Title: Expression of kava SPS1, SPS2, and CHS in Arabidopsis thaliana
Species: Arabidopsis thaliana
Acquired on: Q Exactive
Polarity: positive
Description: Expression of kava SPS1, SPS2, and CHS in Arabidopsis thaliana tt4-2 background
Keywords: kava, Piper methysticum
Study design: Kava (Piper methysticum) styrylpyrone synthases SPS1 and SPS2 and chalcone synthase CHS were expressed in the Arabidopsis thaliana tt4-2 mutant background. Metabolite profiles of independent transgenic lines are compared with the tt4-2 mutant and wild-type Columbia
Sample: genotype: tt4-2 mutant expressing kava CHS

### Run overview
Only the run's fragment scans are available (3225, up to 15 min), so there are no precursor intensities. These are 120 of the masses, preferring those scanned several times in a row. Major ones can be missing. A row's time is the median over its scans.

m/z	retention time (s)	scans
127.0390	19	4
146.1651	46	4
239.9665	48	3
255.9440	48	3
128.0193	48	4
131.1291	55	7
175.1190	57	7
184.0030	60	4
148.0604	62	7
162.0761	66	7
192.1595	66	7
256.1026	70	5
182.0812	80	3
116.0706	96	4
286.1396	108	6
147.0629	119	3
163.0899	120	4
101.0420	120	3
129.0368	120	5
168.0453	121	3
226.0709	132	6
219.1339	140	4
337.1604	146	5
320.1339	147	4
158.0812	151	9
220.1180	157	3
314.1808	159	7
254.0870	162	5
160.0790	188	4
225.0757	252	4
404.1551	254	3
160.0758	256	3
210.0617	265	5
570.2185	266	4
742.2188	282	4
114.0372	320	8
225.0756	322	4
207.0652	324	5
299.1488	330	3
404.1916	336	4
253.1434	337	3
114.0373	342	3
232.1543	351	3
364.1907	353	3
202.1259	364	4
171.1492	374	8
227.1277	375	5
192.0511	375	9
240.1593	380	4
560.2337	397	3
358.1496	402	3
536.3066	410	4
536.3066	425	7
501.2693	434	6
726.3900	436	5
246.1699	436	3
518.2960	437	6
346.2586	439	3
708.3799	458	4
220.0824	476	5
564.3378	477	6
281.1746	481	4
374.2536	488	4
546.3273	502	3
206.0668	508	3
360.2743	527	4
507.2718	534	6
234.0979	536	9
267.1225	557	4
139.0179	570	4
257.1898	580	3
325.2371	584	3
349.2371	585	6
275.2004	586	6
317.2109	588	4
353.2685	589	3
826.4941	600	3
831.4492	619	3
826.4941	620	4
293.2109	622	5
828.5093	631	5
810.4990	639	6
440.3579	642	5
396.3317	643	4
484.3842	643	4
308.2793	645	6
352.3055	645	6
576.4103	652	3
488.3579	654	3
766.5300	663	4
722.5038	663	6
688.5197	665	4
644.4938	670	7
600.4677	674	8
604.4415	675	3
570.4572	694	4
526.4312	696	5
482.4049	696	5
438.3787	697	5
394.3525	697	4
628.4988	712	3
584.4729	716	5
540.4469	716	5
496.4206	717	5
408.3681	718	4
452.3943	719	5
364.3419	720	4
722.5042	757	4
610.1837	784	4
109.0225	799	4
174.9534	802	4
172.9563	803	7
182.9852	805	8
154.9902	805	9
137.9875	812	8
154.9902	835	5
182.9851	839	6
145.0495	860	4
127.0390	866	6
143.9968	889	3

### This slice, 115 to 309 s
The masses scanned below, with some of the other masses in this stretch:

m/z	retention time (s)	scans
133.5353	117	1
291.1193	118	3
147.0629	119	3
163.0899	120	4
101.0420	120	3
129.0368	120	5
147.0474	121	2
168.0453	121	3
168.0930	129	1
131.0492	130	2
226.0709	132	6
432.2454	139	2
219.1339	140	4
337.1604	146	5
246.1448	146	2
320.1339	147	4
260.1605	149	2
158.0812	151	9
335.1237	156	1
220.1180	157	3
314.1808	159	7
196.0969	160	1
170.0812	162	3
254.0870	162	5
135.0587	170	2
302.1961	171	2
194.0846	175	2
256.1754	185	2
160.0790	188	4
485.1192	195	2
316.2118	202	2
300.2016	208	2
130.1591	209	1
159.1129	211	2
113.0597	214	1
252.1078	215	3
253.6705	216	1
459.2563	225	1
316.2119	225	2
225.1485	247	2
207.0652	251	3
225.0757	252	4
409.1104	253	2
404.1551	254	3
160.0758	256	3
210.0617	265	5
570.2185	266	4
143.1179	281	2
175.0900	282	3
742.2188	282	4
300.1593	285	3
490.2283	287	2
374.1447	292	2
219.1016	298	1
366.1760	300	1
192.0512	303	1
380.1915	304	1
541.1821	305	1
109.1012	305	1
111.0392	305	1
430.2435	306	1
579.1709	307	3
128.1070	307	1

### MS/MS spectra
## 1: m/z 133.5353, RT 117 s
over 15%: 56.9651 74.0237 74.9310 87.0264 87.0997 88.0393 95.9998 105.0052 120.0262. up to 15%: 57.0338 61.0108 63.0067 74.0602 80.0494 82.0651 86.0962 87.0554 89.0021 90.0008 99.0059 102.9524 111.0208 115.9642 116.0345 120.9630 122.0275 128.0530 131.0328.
No confident match or formula.

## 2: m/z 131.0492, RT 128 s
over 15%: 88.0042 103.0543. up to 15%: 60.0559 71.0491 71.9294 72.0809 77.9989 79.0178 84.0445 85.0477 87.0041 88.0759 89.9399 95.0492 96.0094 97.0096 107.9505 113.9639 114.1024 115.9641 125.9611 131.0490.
[M+H-H2O]+ of C9H8O2, probably Cinnamic acid, O=C(O)C=Cc1ccccc1. (p = 0.73).
Candidates for C9H8O2 [M+H-H2O]+, with the chance of each:
- Cinnamic acid, O=C(O)C=Cc1ccccc1 (0.73)
- not listed (0.27)
Annotated peaks:
- m/z 103.0543 C8H7+ (CO lost)
- m/z 131.0490 C9H7O+ (precursor)

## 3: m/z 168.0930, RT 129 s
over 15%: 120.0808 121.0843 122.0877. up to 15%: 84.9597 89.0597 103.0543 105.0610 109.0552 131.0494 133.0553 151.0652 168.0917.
Mass differences fit CH2O2 to 122.0877.

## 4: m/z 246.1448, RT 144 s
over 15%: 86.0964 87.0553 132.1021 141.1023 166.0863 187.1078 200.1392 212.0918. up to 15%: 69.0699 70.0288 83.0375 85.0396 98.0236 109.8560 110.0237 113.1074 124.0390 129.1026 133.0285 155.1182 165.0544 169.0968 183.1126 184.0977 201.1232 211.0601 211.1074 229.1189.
C10H20N3O4+; most likely C10H19N3O4 as [M+H]+. No structure assigned. (p = 0.98).
Candidates for C10H19N3O4 [M+H]+, with the chance of each:
- Asparaginyl-Isoleucine, CCC(C)C(NC(=O)C(N)CC(N)=O)C(=O)O (0.18)
- Asn-Leu, CC(C)CC(NC(=O)C(N)CC(N)=O)C(=O)O (0.04)
- not listed (0.78)
Annotated peaks:
- m/z 69.0699 C5H9+ (C5H11N3O4 lost)
- m/z 86.0964 C5H12N+ (C5H8N2O4 lost)
- m/z 87.0553 C3H7N2O+ (C7H13NO3 lost)
- m/z 110.0237 C5H4NO2+
- m/z 132.1021 C6H14NO2+ (C4H6N2O2 lost)
- m/z 141.1023 C7H13N2O+ (C3H7NO3 lost)
- m/z 155.1182 C8H15N2O+ (C2H5NO3 lost)
- m/z 166.0863 C9H12NO2+
- m/z 169.0968 C8H13N2O2+ (C2H7NO2 lost)
- m/z 183.1126 C9H15N2O2+ (CH5NO2 lost)
- m/z 187.1078 C8H15N2O3+ (C2H5NO lost)
- m/z 200.1392 C9H18N3O2+ (CH2O2 lost)
- m/z 211.1074 C10H15N2O3+ (H2O + NH3 lost)
- m/z 229.1189 C10H17N2O4+ (NH3 lost)

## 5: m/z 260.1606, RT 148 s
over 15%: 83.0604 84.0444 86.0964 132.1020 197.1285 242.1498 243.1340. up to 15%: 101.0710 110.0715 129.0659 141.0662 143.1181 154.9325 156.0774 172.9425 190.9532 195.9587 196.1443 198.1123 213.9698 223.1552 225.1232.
C11H22N3O4+; most likely C11H21N3O4 as [M+H]+. No structure assigned. (p = 0.97). Class: Carboxylic acids and derivatives.
Candidates for C11H21N3O4 [M+H]+, with the chance of each:
- Gln-Ile, CCC(C)C(NC(=O)C(N)CCC(N)=O)C(=O)O (0.10)
- Gln-Leu, CC(C)CC(NC(=O)C(N)CCC(N)=O)C(=O)O (0.06)
- not listed (0.84)
Annotated peaks:
- m/z 83.0604 C4H7N2+ (C7H15NO4 lost)
- m/z 84.0444 C4H6NO+ (C7H16N2O3 lost)
- m/z 86.0964 C5H12N+ (C6H10N2O4 lost)
- m/z 101.0710 C4H9N2O+ (C7H13NO3 lost)
- m/z 110.0715 C5H8N3+ (C6H14O4 lost)
- m/z 129.0659 C5H9N2O2+ (C6H13NO2 lost)
- m/z 132.1020 C6H14NO2+ (C5H8N2O2 lost)
- m/z 141.0662 C6H9N2O2+ (C5H13NO2 lost)
- m/z 196.1443 C10H18N3O+ (CH2O2 + H2O lost)
- m/z 197.1285 C10H17N2O2+ (CH5NO2 lost)
- m/z 225.1232 C11H17N2O3+ (H2O + NH3 lost)
- m/z 242.1498 C11H20N3O3+ (H2O lost)
- m/z 243.1340 C11H19N2O4+ (NH3 lost)

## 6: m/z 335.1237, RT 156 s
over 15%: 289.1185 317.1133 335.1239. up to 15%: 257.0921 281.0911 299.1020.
C16H19N2O6+; most likely C16H18N2O6 as [M+H]+. No structure assigned. (p = 0.84).
Annotated peaks:
- m/z 289.1185 C15H17N2O4+ (CH2O2 lost)
- m/z 317.1133 C16H17N2O5+ (H2O lost)
- m/z 335.1239 C16H19N2O6+ (precursor)

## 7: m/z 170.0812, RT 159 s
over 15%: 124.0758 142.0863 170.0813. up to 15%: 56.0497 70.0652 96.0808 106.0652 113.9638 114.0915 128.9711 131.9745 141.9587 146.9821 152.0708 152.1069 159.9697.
The ion is C8H12NO3+. (p = 1.00).
Candidates for C8H11NO3 [M+H]+, with the chance of each:
- CC1OC(=O)C2CCCN2C1=O (0.13)
- not listed (0.87)
Annotated peaks:
- m/z 70.0652 C4H8N+ (C4H4O3 lost)
- m/z 96.0808 C6H10N+ (C2H2O3 lost)
- m/z 106.0652 C7H8N+ (CH2O2 + H2O lost)
- m/z 114.0915 C6H12NO+ (C2O2 lost)
- m/z 124.0758 C7H10NO+ (CH2O2 lost)
- m/z 142.0863 C7H12NO2+ (CO lost)
- m/z 152.0708 C8H10NO2+ (H2O lost)
- m/z 170.0813 C8H12NO3+ (precursor)

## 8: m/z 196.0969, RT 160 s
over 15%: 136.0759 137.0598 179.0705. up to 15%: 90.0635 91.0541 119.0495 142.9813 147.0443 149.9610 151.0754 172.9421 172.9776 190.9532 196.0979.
[M+H]+, C10H13NO3, NC(Cc1ccc(O)cc1)C(=O)OC, Tyrosine methyl ester [level 2].
Annotated peaks:
- m/z 91.0541 C7H7+ benzyl/tropylium
- m/z 119.0495 C8H7O+ (C2H7NO2 lost)
- m/z 136.0759 C8H10NO+ tyrosine immonium
- m/z 137.0598 C8H9O2+ (C2H5NO lost)
- m/z 147.0443 C9H7O2+
- m/z 151.0754 C9H11O2+ (CH3NO lost)
- m/z 179.0705 C10H11O3+ (NH3 lost)
- m/z 196.0979 C10H14NO3+ (precursor)

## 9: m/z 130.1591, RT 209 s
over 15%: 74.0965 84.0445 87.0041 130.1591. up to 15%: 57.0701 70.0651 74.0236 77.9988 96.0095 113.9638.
The ion is C8H20N+.

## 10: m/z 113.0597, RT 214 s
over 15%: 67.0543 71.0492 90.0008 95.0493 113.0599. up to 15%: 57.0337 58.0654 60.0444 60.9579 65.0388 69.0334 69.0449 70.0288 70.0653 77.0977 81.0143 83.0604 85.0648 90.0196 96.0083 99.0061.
C6H9O2+; most likely C6H8O2 as [M+H]+. No structure assigned. (p = 0.71).
Annotated peaks:
- m/z 57.0337 C3H5O+ (C3H4O lost)
- m/z 67.0543 C5H7+ (CH2O2 lost)
- m/z 71.0492 C4H7O+ (C2H2O lost)
- m/z 85.0648 C5H9O+ (CO lost)
- m/z 95.0493 C6H7O+ (H2O lost)
- m/z 113.0599 C6H9O2+ (precursor)

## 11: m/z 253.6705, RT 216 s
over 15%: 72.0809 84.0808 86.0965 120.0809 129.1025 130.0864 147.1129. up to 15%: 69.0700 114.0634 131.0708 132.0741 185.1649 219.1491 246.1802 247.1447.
Not annotated.

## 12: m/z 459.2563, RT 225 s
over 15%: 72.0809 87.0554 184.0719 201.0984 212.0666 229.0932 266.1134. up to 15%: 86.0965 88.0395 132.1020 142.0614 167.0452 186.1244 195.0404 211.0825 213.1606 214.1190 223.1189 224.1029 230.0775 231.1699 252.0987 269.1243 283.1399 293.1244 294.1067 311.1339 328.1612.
Low-mass fragments fit 88.0395 C3H6NO2+, 87.0554 C3H7N2O+, 86.0965 C5H12N+, 72.0809 C4H10N+.

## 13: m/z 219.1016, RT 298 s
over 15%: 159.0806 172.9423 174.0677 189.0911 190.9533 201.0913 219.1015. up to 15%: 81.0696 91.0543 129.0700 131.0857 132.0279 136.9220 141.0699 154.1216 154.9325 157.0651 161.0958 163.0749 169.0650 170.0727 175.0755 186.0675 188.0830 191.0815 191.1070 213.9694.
The ion is C13H15O3+. (p = 1.00).
Annotated peaks:
- m/z 129.0700 C10H9+ (C3H6O3 lost)
- m/z 131.0857 C10H11+ (C3H4O3 lost)
- m/z 141.0699 C11H9+ (C2H6O3 lost)
- m/z 157.0651 C11H9O+ (C2H6O2 lost)
- m/z 159.0806 C11H11O+ (C2H4O2 lost)
- m/z 169.0650 C12H9O+
- m/z 174.0677 C11H10O2+•
- m/z 175.0755 C11H11O2+ (C2H4O lost)
- m/z 189.0911 C12H13O2+ (CH2O lost)
- m/z 191.1070 C12H15O2+ (CO lost)
- m/z 201.0913 C13H13O2+ (H2O lost)
- m/z 219.1015 C13H15O3+ (precursor)

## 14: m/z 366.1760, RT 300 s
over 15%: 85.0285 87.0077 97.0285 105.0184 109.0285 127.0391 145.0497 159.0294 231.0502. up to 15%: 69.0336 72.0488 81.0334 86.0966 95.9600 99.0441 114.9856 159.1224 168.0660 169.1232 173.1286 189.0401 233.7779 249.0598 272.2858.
C15H28NO9+; most likely C15H24O9 as [M+NH4]+. No structure assigned. (p = 0.99).
Candidates for C15H24O9 [M+NH4]+, with the chance of each:
- CCC=CCCOC1OC(COC(=O)CC(=O)O)C(O)C(O)C1O (0.43)
- not listed (0.57)
Annotated peaks:
- m/z 69.0336 C4H5O+
- m/z 81.0334 C5H5O+
- m/z 85.0285 C4H5O2+
- m/z 87.0077 C3H3O3+
- m/z 97.0285 C5H5O2+
- m/z 99.0441 C5H7O2+
- m/z 105.0184 C3H5O4+
- m/z 109.0285 C6H5O2+
- m/z 127.0391 C6H7O3+
- m/z 145.0497 C6H9O4+
- m/z 159.0294 C6H7O5+
- m/z 189.0401 C7H9O6+ (C8H19NO3 lost)

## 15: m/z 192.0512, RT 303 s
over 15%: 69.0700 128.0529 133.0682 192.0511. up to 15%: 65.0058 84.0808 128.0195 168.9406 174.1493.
The ion is C7H14NOS2+. May be an in-source fragment. (p = 1.00).
Annotated peaks:
- m/z 69.0700 C5H9+ (C2H5NOS2 lost)
- m/z 128.0529 C6H10NS+ (CH4OS lost)
- m/z 133.0682 C6H13OS+ (CHNS lost)
- m/z 192.0511 C7H14NOS2+ (precursor)

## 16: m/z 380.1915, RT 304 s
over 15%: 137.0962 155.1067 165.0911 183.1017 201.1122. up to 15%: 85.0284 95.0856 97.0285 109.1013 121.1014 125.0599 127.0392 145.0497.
C16H30NO9+; most likely C16H26O9 as [M+NH4]+. No structure assigned. (p = 0.99).
Annotated peaks:
- m/z 85.0284 C4H5O2+
- m/z 109.1013 C8H13+
- m/z 121.1014 C9H13+
- m/z 125.0599 C7H9O2+
- m/z 137.0962 C9H13O+
- m/z 145.0497 C6H9O4+
- m/z 155.1067 C9H15O2+
- m/z 165.0911 C10H13O2+
- m/z 183.1017 C10H15O3+ (C6H15NO6 lost)
- m/z 201.1122 C10H17O4+ (C6H13NO5 lost)

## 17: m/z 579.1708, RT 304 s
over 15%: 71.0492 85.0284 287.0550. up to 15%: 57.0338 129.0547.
Neutral formula C27H30O14 ([M+H]+); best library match Kaempferitrin, SMILES CC1OC(Oc2cc(O)c3c(=O)c(OC4OC(C)C(O)C(O)C4O)c(-c4ccc(O)cc4)oc3c2)C(O)C(O)C1O. Isomers are not excluded.
Annotated peaks:
- m/z 57.0338 C3H5O+
- m/z 71.0492 C4H7O+
- m/z 85.0284 C4H5O2+
- m/z 129.0547 C6H9O3+
- m/z 287.0550 C15H11O6+

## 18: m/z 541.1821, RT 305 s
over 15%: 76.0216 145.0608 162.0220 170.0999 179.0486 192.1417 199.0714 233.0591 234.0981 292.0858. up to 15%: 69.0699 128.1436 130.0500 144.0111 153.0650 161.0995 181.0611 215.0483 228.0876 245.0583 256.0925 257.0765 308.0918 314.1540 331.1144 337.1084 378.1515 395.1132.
C20H37N4O7S3+; most likely C20H36N4O7S3 as [M+H]+. No structure assigned. (p = 0.93).
Annotated peaks:
- m/z 69.0699 C5H9+
- m/z 76.0216 C2H6NS+
- m/z 128.1436 C8H18N+
- m/z 130.0500 C5H8NO3+
- m/z 145.0608 C5H9N2O3+
- m/z 162.0220 C5H8NO3S+
- m/z 170.0999 C9H16NS+
- m/z 192.1417 C9H22NOS+
- m/z 199.0714 C8H11N2O4+
- m/z 292.0858 C11H18NO6S+
- m/z 331.1144 C14H23N2O3S2+
- m/z 395.1132 C15H27N2O4S3+ (C5H10N2O3 lost)

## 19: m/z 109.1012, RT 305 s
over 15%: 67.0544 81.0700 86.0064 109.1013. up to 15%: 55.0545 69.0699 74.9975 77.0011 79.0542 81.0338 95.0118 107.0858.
Best ion formula, uncertain: C8H13+. (p = 0.63).
Annotated peaks:
- m/z 67.0544 C5H7+ (C3H6 lost)
- m/z 81.0700 C6H9+ (C2H4 lost)
- m/z 109.1013 C8H13+ (precursor)

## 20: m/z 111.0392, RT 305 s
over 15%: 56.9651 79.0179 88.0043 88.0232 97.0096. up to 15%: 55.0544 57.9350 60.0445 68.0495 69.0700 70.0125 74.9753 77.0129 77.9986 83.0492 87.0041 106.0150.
Unassigned.

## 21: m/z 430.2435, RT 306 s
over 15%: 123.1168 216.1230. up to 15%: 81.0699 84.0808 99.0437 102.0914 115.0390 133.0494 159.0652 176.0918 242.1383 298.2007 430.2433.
The ion is C21H36NO8+. (p = 0.99).
Annotated peaks:
- m/z 81.0699 C6H9+
- m/z 115.0390 C5H7O3+
- m/z 123.1168 C9H15+
- m/z 159.0652 C7H11O4+
- m/z 176.0918 C7H14NO4+
- m/z 216.1230 C10H18NO4+
- m/z 242.1383 C12H20NO4+ (C9H16O4 lost)
- m/z 430.2433 C21H36NO8+ (precursor)

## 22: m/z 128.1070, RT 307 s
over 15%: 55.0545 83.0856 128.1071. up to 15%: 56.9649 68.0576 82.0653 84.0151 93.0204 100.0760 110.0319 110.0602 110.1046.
The ion is C7H14NO+. (p = 1.00).
Annotated peaks:
- m/z 55.0545 C4H7+ (C3H7NO lost)
- m/z 82.0653 C5H8N+ (C2H6O lost)
- m/z 83.0856 C6H11+ (CH3NO lost)
- m/z 128.1071 C7H14NO+ (precursor)

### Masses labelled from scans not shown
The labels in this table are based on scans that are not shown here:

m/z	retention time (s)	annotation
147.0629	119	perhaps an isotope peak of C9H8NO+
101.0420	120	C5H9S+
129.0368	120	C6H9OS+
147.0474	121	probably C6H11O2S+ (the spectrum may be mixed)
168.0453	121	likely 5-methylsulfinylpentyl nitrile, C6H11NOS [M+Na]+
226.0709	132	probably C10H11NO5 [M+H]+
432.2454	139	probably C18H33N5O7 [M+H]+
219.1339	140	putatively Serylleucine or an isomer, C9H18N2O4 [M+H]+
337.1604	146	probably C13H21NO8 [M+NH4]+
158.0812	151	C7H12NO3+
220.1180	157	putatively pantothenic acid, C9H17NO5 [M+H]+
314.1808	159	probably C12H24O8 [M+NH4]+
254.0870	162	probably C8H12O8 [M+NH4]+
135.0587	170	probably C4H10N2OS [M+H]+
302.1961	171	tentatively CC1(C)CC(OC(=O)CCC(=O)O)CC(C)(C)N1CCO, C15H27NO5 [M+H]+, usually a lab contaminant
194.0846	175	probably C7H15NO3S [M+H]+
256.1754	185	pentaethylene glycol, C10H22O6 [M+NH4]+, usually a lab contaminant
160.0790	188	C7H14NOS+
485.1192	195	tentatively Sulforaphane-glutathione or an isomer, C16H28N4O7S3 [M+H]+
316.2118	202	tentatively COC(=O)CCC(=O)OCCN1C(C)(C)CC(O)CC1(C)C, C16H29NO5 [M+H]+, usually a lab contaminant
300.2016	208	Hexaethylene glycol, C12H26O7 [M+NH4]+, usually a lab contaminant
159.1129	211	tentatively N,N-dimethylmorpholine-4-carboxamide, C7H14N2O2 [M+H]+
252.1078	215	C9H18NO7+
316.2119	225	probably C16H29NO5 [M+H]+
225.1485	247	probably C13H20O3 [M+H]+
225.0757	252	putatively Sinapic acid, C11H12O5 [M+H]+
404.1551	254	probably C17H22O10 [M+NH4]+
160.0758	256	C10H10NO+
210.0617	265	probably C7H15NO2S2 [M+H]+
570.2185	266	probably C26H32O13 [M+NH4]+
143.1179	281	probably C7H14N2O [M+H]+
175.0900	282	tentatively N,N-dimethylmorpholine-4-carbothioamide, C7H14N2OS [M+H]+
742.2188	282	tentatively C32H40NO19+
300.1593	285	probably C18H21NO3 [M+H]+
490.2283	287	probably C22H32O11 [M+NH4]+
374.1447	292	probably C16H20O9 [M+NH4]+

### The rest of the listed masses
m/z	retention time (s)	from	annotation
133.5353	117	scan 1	unlabelled
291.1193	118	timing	probably [2M+H]+ of the molecule that gives 168.0453 (likely 5-methylsulfinylpentyl nitrile)
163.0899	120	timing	probably [M+NH4]+ of the molecule that gives 168.0453 (likely 5-methylsulfinylpentyl nitrile)
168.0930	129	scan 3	unlabelled
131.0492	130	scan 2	likely Cinnamic acid, C9H8O2 [M+H-H2O]+
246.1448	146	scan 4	probably C10H19N3O4 [M+H]+
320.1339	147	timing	probably [M+H]+ of the molecule that gives 337.1604 (C13H21NO8)
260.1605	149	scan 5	probably C11H21N3O4 [M+H]+
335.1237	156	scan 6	probably C16H18N2O6 [M+H]+
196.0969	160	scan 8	putatively Tyrosine methyl ester, C10H13NO3 [M+H]+
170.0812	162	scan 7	C8H12NO3+
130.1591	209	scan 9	probably C8H20N+
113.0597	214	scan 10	probably C6H8O2 [M+H]+
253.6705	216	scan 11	unlabelled
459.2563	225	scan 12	unlabelled
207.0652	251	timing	probably [M+H-H2O]+ of the molecule that gives 225.0757 (putatively Sinapic acid)
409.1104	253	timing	probably [M+Na]+ of the molecule that gives 404.1551 (C17H22O10)
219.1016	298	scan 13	C13H15O3+
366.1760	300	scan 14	probably C15H24O9 [M+NH4]+
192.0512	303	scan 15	C7H14NOS2+
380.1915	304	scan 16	probably C16H26O9 [M+NH4]+
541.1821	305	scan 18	probably C20H36N4O7S3 [M+H]+
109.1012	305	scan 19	tentatively C8H13+
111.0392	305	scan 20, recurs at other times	unlabelled (perhaps background, or a peak's tail)
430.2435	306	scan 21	C21H36NO8+
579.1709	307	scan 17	putatively Kaempferitrin or an isomer, C27H30O14 [M+H]+
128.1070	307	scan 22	C7H14NO+

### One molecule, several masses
- At 121 s, 3 masses probably come from one molecule, likely 5-methylsulfinylpentyl nitrile (C6H11NOS): 168.0453 [M+Na]+, 163.0899 [M+NH4]+ and 291.1193 [2M+H]+.
- At 146 s, 2 masses probably come from one molecule, C13H21NO8: 337.1604 [M+NH4]+ and 320.1339 [M+H]+.
- At 252 s, 2 masses probably come from one molecule, putatively Sinapic acid (C11H12O5): 225.0757 [M+H]+ and 207.0652 [M+H-H2O]+.
- At 254 s, 2 masses probably come from one molecule, C17H22O10: 404.1551 [M+NH4]+ and 409.1104 [M+Na]+.